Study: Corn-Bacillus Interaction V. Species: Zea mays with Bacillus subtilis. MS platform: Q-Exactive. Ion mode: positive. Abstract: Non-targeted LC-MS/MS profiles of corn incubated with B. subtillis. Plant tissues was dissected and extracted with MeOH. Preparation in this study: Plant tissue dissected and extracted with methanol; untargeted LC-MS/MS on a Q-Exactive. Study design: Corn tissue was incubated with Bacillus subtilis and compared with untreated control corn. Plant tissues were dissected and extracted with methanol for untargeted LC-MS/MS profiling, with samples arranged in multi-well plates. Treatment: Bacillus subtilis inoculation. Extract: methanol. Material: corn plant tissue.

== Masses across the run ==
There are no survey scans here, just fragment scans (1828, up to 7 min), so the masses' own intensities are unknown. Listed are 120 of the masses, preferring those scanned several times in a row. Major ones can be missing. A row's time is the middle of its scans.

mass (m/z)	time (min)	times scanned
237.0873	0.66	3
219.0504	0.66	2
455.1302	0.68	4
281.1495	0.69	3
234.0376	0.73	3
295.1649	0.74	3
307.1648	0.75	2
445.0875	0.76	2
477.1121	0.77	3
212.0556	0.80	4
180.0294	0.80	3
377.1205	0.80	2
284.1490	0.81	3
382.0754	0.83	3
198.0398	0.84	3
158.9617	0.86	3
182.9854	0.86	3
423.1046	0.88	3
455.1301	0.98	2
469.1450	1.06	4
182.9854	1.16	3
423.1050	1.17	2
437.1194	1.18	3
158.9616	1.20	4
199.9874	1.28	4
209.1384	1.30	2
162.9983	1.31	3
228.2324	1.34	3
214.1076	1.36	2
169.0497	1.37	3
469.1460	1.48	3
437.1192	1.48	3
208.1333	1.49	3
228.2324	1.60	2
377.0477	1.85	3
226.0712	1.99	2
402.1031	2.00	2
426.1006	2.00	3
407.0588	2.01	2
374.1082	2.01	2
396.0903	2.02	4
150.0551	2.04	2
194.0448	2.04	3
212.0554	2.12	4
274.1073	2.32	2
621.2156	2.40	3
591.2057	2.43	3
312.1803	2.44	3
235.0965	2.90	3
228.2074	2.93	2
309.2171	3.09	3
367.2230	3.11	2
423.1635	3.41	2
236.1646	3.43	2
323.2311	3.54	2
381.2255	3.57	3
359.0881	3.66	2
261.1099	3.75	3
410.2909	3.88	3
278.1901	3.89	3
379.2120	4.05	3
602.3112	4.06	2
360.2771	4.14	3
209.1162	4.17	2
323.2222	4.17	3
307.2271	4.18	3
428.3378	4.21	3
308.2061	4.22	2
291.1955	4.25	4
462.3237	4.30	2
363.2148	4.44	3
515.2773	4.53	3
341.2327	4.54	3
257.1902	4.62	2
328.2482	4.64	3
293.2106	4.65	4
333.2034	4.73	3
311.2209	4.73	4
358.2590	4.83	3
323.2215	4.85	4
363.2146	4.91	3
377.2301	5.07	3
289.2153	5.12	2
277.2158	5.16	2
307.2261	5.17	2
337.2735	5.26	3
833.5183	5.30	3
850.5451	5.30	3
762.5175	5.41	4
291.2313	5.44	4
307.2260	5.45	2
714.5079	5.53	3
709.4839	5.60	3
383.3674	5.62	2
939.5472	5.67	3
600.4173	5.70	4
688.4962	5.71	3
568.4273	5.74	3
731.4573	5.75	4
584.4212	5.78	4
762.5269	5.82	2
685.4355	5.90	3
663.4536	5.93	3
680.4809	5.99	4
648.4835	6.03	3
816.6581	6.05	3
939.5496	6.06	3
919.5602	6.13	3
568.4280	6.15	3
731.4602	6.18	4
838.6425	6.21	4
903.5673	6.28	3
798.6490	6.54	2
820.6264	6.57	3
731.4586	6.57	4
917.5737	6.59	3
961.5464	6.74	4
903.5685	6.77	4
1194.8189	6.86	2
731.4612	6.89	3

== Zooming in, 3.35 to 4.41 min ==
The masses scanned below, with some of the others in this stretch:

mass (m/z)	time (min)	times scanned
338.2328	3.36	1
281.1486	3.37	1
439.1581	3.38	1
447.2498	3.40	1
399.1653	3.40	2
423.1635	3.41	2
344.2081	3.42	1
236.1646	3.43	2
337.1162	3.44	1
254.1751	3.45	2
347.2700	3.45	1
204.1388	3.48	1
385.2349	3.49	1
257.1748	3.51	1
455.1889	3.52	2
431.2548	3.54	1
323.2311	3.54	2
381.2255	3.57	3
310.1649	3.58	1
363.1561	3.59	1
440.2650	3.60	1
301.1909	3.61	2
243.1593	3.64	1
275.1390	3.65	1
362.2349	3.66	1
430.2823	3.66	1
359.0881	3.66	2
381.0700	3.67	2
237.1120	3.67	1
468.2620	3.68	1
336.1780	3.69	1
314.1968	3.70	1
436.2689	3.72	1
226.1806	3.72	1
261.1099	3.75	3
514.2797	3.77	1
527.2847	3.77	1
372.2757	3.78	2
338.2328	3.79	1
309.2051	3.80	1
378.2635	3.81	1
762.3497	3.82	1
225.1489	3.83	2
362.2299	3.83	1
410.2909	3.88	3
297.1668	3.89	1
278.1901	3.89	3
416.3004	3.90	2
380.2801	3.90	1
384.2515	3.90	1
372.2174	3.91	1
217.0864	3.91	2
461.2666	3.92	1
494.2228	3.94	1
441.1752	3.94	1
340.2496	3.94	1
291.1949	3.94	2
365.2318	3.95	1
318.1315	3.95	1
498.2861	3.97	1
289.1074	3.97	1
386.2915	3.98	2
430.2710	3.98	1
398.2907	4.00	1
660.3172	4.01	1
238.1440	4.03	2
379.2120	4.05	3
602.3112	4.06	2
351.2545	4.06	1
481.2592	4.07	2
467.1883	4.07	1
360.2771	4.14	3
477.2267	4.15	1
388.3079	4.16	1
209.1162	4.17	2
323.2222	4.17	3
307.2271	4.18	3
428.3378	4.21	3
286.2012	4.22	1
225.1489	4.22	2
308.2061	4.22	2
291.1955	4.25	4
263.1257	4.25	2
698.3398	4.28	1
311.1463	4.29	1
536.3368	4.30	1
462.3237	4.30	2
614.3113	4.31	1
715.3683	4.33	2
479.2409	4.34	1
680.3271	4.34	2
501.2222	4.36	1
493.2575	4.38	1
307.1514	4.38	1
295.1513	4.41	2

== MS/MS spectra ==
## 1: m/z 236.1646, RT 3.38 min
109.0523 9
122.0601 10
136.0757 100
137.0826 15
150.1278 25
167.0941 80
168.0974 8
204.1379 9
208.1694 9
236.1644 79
The ion is C14H22NO2+.
Peak assignments: 236.1644 C14H22NO2+ precursor | 208.1694 C13H22NO+ (CO lost) | 204.1379 C13H18NO+ (CH4O lost) | 167.0941 C9H13NO2+• | 150.1278 C10H16N+ (C4H6O2 lost) | 137.0826 C8H11NO+• | 136.0757 C8H10NO+ | 122.0601 C7H8NO+

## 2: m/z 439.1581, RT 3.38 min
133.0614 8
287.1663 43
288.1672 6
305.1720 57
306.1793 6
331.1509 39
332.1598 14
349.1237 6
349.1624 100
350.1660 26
C19H28NaO10+; most likely C19H28O10 as [M+Na]+. No structure assigned. Likely class: Carboxylic acids and derivatives.
Peak assignments: 349.1624 C17H26NaO6+ (C2H2O4 lost) | 332.1598 C17H25NaO5+• | 331.1509 C17H24NaO5+ | 305.1720 C16H26NaO4+ | 133.0614 C7H10NaO+

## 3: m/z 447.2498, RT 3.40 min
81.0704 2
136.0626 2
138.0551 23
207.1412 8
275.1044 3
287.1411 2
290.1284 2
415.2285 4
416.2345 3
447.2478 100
By mass alone: 81.0704 C6H9+. No confident formula. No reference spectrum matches.

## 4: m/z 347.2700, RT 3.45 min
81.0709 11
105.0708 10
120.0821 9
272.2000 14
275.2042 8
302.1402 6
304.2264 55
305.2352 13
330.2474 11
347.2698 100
Formula candidates: C21H35N2O2+ 0.90. Top candidate: [M+H]+ of C21H34N2O2. If C21H35N2O2+: fragment formulas: 304.2264 C19H30NO2+, 272.2000 C18H26NO+, 105.0708 C8H9+, 81.0709 C6H9+. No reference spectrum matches.

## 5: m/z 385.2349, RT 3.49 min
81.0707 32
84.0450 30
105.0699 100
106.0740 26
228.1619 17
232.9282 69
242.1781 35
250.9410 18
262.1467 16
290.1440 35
By mass alone: 105.0699 C8H9+, 84.0450 C4H6NO+, 81.0707 C6H9+. No confident formula. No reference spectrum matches.

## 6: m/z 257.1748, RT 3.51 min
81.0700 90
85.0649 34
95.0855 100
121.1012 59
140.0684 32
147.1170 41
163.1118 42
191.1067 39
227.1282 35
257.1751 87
The ion is C14H25O4+.
Peak assignments: 257.1751 C14H25O4+ precursor | 227.1282 C12H19O4+ (C2H6 lost) | 191.1067 C12H15O2+ | 163.1118 C11H15O+ | 147.1170 C11H15+ | 121.1012 C9H13+ | 95.0855 C7H11+ | 85.0649 C5H9O+ | 81.0700 C6H9+

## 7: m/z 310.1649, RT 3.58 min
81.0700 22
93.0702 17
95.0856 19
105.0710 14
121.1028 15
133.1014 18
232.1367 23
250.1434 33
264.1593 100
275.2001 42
Ion formula probably C16H24NO5+. Another ion of the same compound would help confirm this.
Peak assignments: 264.1593 C15H22NO3+ (CH2O2 lost) | 250.1434 C14H20NO3+ (C2H4O2 lost) | 133.1014 C10H13+ | 95.0856 C7H11+ | 93.0702 C7H9+ | 81.0700 C6H9+

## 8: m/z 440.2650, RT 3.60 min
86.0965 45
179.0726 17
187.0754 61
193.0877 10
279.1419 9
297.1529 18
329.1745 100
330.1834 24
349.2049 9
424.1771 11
Ion formula probably C23H38NO7+.
Peak assignments: 330.1834 C20H26O4+• | 329.1745 C20H25O4+ | 193.0877 C14H11N+• | 187.0754 C12H11O2+ | 179.0726 C13H9N+•

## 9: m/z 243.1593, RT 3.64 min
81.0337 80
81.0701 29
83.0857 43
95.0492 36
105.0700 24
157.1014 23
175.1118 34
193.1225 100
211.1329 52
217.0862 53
C13H23O4+; most likely C13H22O4 as [M+H]+. No structure assigned.
Peak assignments: 211.1329 C12H19O3+ (CH4O lost) | 193.1225 C12H17O2+ | 175.1118 C12H15O+ | 157.1014 C12H13+ | 105.0700 C8H9+ | 95.0492 C6H7O+ | 83.0857 C6H11+ | 81.0701 C6H9+ | 81.0337 C5H5O+

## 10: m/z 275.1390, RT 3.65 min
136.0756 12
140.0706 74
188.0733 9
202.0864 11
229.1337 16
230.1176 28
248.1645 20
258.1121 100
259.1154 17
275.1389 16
The ion is C15H19N2O3+.
Peak assignments: 275.1389 C15H19N2O3+ precursor | 258.1121 C15H16NO3+ (NH3 lost) | 230.1176 C14H16NO2+ (CH3NO lost) | 229.1337 C14H17N2O+ (CH2O2 lost) | 202.0864 C12H12NO2+ (C3H7NO lost) | 140.0706 C7H10NO2+ | 136.0756 C8H10NO+

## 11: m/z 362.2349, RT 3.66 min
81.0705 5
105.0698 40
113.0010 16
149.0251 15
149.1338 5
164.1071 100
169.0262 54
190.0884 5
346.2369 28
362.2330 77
By mass alone: 105.0698 C8H9+, 81.0705 C6H9+. No confident formula. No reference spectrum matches.

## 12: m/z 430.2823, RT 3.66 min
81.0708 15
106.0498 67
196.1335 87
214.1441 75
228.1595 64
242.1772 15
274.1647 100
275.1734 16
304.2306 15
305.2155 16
By mass alone: 106.0498 C3H8NO3+, 81.0708 C6H9+. No confident formula. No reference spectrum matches.

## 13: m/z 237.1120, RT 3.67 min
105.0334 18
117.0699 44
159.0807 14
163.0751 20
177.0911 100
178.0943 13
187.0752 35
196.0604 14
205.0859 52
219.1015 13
The ion is C13H17O4+.
Peak assignments: 219.1015 C13H15O3+ (H2O lost) | 205.0859 C12H13O3+ (CH4O lost) | 187.0752 C12H11O2+ | 177.0911 C11H13O2+ (C2H4O2 lost) | 163.0751 C10H11O2+ (C3H6O2 lost) | 159.0807 C11H11O+ (C2H6O3 lost) | 117.0699 C9H9+ | 105.0334 C7H5O+

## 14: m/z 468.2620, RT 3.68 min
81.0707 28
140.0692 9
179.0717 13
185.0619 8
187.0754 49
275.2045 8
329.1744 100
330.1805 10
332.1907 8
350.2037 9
By mass alone: 81.0707 C6H9+. No confident formula. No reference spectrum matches.

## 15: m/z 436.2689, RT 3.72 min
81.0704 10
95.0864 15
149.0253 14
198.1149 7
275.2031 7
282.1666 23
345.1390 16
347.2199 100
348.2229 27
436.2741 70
By mass alone: 95.0864 C7H11+, 81.0704 C6H9+. No confident formula. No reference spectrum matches.

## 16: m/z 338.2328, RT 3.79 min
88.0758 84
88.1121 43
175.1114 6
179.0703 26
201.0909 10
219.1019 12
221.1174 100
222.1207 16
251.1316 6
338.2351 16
Ion formula probably C19H32NO4+.
Peak assignments: 338.2351 C19H32NO4+ precursor | 221.1174 C13H17O3+ | 179.0703 C10H11O3+ | 175.1114 C12H15O+ | 88.1121 C5H14N+ | 88.0758 C4H10NO+

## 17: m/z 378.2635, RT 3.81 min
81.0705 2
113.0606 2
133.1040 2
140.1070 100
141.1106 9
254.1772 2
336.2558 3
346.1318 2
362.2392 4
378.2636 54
The ion is C22H36NO4+.
Peak assignments: 378.2636 C22H36NO4+ precursor | 140.1070 C8H14NO+

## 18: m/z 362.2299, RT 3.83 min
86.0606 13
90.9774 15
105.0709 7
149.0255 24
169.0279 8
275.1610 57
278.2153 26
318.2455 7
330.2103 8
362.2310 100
Ion formula probably C19H33NNaO4+. Another ion of the same compound would help confirm this.

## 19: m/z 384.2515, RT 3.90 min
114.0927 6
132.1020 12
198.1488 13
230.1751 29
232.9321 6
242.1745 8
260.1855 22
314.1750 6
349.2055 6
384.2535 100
Ion formula probably C24H34NO3+. A better scan would help confirm this.
Peak assignments: 384.2535 C24H34NO3+ precursor | 314.1750 C19H24NO3+ (C5H10 lost) | 242.1745 C13H24NO3+ | 230.1751 C12H24NO3+ | 198.1488 C11H20NO2+ | 132.1020 C6H14NO2+

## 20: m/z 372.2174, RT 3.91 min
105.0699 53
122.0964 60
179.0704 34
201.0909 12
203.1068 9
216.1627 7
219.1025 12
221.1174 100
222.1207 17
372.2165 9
By mass alone: 122.0964 C8H12N+, 105.0699 C8H9+. No confident formula. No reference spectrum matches.

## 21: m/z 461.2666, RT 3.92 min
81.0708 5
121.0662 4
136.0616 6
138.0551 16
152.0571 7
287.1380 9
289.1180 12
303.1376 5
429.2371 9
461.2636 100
By mass alone: 81.0708 C6H9+. No confident formula. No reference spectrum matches.

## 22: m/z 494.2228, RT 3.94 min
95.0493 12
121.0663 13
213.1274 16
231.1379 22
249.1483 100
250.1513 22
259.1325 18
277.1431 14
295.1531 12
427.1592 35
By mass alone: 95.0493 C6H7O+. No confident formula. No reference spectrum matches.

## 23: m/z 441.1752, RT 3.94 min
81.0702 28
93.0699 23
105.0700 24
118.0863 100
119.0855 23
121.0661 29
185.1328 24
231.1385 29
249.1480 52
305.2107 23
By mass alone: 119.0855 C9H11+, 118.0863 C5H12NO2+, 105.0700 C8H9+, 93.0699 C7H9+, 81.0702 C6H9+. No confident formula. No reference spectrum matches.

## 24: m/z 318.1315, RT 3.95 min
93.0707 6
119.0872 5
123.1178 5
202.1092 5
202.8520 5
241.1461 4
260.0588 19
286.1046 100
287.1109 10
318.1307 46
Ion formula probably C15H21NNaO5+.
Peak assignments: 318.1307 C15H21NNaO5+ precursor | 286.1046 C14H17NNaO4+ (CH4O lost) | 123.1178 C9H15+ | 93.0707 C7H9+

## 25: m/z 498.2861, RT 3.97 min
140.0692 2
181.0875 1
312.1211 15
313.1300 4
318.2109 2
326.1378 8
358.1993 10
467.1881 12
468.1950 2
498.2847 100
No confident formula. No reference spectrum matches.

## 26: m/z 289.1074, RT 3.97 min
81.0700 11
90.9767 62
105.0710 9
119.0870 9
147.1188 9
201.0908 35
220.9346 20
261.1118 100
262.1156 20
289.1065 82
Precursor loses CO to 261.1118. By mass alone: 81.0700 C6H9+. No confident formula. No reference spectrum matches.

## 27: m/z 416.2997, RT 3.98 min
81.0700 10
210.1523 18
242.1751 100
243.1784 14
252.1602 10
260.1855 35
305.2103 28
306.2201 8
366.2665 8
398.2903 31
C22H42NO6+; most likely C22H41NO6 as [M+H]+. No structure assigned.
Peak assignments: 398.2903 C22H40NO5+ (H2O lost) | 305.2103 C19H29O3+ | 260.1855 C13H26NO4+ | 242.1751 C13H24NO3+ | 81.0700 C6H9+

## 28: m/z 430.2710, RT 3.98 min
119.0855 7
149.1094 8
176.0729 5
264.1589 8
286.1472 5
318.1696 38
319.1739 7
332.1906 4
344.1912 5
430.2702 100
Ion formula probably C25H32N7+.
Peak assignments: 430.2702 C25H32N7+ precursor | 318.1696 C19H20N5+ | 286.1472 C20H18N2+• | 119.0855 C9H11+

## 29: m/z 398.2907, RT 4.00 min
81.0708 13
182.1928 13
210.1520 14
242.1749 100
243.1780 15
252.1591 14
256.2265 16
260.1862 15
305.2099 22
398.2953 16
Ion formula probably C22H40NO5+.
Peak assignments: 305.2099 C19H29O3+ | 260.1862 C13H26NO4+ | 256.2265 C15H30NO2+ | 252.1591 C14H22NO3+ | 242.1749 C13H24NO3+ | 81.0708 C6H9+

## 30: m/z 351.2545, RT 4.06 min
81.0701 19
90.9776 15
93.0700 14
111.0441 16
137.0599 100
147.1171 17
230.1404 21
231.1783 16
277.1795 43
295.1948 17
Tentatively the lipid MG 18:4 (C21H34O4, [M+H]+).
Peak assignments: 277.1795 C17H25O3+ (C4H10O lost) | 147.1171 C11H15+ | 137.0599 C8H9O2+ | 111.0441 C6H7O2+ | 93.0700 C7H9+ | 81.0701 C6H9+

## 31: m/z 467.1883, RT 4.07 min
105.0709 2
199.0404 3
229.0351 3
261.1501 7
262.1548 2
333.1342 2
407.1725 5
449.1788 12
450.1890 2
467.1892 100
Ion formula probably C21H32NaO10+.
Peak assignments: 467.1892 C21H32NaO10+ precursor | 449.1788 C21H30NaO9+ (H2O lost) | 407.1725 C21H27O8+ | 333.1342 C18H21O6+ | 261.1501 C16H21O3+ | 229.0351 C9H9O7+ | 105.0709 C8H9+

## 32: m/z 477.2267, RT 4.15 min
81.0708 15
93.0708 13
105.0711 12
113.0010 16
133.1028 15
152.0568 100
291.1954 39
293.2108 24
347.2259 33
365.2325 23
By mass alone: 93.0708 C7H9+, 81.0708 C6H9+. No confident formula. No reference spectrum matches.

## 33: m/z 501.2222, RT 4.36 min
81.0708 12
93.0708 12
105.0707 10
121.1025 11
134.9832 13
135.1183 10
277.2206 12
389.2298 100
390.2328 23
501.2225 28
By mass alone: 105.0707 C8H9+, 93.0708 C7H9+, 81.0708 C6H9+. No confident formula. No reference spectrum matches.

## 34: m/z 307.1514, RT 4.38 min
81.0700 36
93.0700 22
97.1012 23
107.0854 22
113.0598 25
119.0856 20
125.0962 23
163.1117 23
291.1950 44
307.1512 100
Ion formula probably C15H24NaO5+.
Peak assignments: 307.1512 C15H24NaO5+ precursor | 163.1117 C11H15O+ | 125.0962 C8H13O+ | 119.0856 C9H11+ | 113.0598 C6H9O2+ | 107.0854 C8H11+ | 97.1012 C7H13+ | 93.0700 C7H9+ | 81.0700 C6H9+

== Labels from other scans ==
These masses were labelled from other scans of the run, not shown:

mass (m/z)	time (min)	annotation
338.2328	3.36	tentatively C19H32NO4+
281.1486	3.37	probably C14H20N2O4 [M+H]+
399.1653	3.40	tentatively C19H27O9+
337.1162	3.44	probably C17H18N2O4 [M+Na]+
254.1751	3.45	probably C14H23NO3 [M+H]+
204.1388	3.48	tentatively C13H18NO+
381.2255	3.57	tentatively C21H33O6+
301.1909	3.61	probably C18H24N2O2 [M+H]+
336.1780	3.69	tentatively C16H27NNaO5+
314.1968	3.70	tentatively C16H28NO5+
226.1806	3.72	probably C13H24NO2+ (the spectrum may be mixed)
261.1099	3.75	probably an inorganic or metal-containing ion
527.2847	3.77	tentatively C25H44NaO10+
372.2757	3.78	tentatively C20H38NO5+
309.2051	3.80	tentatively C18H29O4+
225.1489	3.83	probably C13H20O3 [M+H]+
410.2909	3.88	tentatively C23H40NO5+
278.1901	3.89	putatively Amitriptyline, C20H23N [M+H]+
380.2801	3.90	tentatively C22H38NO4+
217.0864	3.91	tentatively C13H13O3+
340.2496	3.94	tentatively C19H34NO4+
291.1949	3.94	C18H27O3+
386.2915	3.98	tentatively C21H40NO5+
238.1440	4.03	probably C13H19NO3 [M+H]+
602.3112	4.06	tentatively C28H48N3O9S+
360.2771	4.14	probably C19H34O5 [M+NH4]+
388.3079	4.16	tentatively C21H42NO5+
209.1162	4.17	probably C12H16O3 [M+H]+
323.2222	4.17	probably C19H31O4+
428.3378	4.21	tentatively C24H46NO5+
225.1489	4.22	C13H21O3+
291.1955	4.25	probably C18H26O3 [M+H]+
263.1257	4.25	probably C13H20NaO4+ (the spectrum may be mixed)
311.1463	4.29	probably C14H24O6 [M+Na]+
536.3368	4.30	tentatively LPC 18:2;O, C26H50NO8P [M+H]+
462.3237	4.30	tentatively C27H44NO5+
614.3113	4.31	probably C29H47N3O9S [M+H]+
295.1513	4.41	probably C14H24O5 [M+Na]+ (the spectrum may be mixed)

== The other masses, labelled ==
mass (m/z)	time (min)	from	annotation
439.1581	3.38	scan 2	probably C19H28O10 [M+Na]+
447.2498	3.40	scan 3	not assigned
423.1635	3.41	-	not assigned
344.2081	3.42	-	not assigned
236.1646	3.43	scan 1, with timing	probably [M+H-H2O]+ of the molecule that gives 254.1751 (C14H23NO3)
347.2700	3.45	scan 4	not assigned
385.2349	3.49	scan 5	not assigned
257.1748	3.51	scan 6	C14H25O4+
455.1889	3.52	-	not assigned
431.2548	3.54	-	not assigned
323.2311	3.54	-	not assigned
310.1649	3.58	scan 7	tentatively C16H24NO5+
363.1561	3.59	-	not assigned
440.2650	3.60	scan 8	tentatively C23H38NO7+
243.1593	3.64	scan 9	probably C13H22O4 [M+H]+
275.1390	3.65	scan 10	C15H19N2O3+
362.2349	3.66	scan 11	not assigned
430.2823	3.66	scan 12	not assigned
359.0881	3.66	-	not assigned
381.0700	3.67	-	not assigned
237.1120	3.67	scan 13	C13H17O4+
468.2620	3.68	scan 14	not assigned
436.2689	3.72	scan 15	not assigned
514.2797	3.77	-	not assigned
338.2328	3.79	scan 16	tentatively C19H32NO4+
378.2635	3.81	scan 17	C22H36NO4+
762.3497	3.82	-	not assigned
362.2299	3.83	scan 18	tentatively C19H33NNaO4+
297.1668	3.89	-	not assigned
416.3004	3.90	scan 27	probably C22H41NO6 [M+H]+
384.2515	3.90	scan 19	tentatively C24H34NO3+
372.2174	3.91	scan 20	not assigned
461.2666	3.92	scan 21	not assigned
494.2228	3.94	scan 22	not assigned
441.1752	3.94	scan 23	not assigned
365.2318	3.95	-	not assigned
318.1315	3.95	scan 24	tentatively C15H21NNaO5+
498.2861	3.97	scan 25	not assigned
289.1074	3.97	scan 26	not assigned
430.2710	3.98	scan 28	tentatively C25H32N7+
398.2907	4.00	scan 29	tentatively C22H40NO5+
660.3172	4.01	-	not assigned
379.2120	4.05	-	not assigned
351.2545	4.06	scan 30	tentatively MG 18:4, C21H34O4 [M+H]+
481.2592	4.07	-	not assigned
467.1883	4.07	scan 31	tentatively C21H32NaO10+
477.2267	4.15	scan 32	not assigned
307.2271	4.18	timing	probably [M+H-2H2O]+ of the molecule that gives 360.2771 (C19H34O5)
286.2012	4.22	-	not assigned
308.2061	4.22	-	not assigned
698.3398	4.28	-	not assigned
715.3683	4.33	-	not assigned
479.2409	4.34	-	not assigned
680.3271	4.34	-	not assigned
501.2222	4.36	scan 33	not assigned
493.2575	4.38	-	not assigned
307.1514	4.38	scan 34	tentatively C15H24NaO5+

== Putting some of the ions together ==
- At 3.45 min, 2 masses probably come from one molecule, C14H23NO3: 254.1751 [M+H]+ and 236.1646 [M+H-H2O]+.
- At 4.14 min, 2 masses probably come from one molecule, C19H34O5: 360.2771 [M+NH4]+ and 307.2271 [M+H-2H2O]+.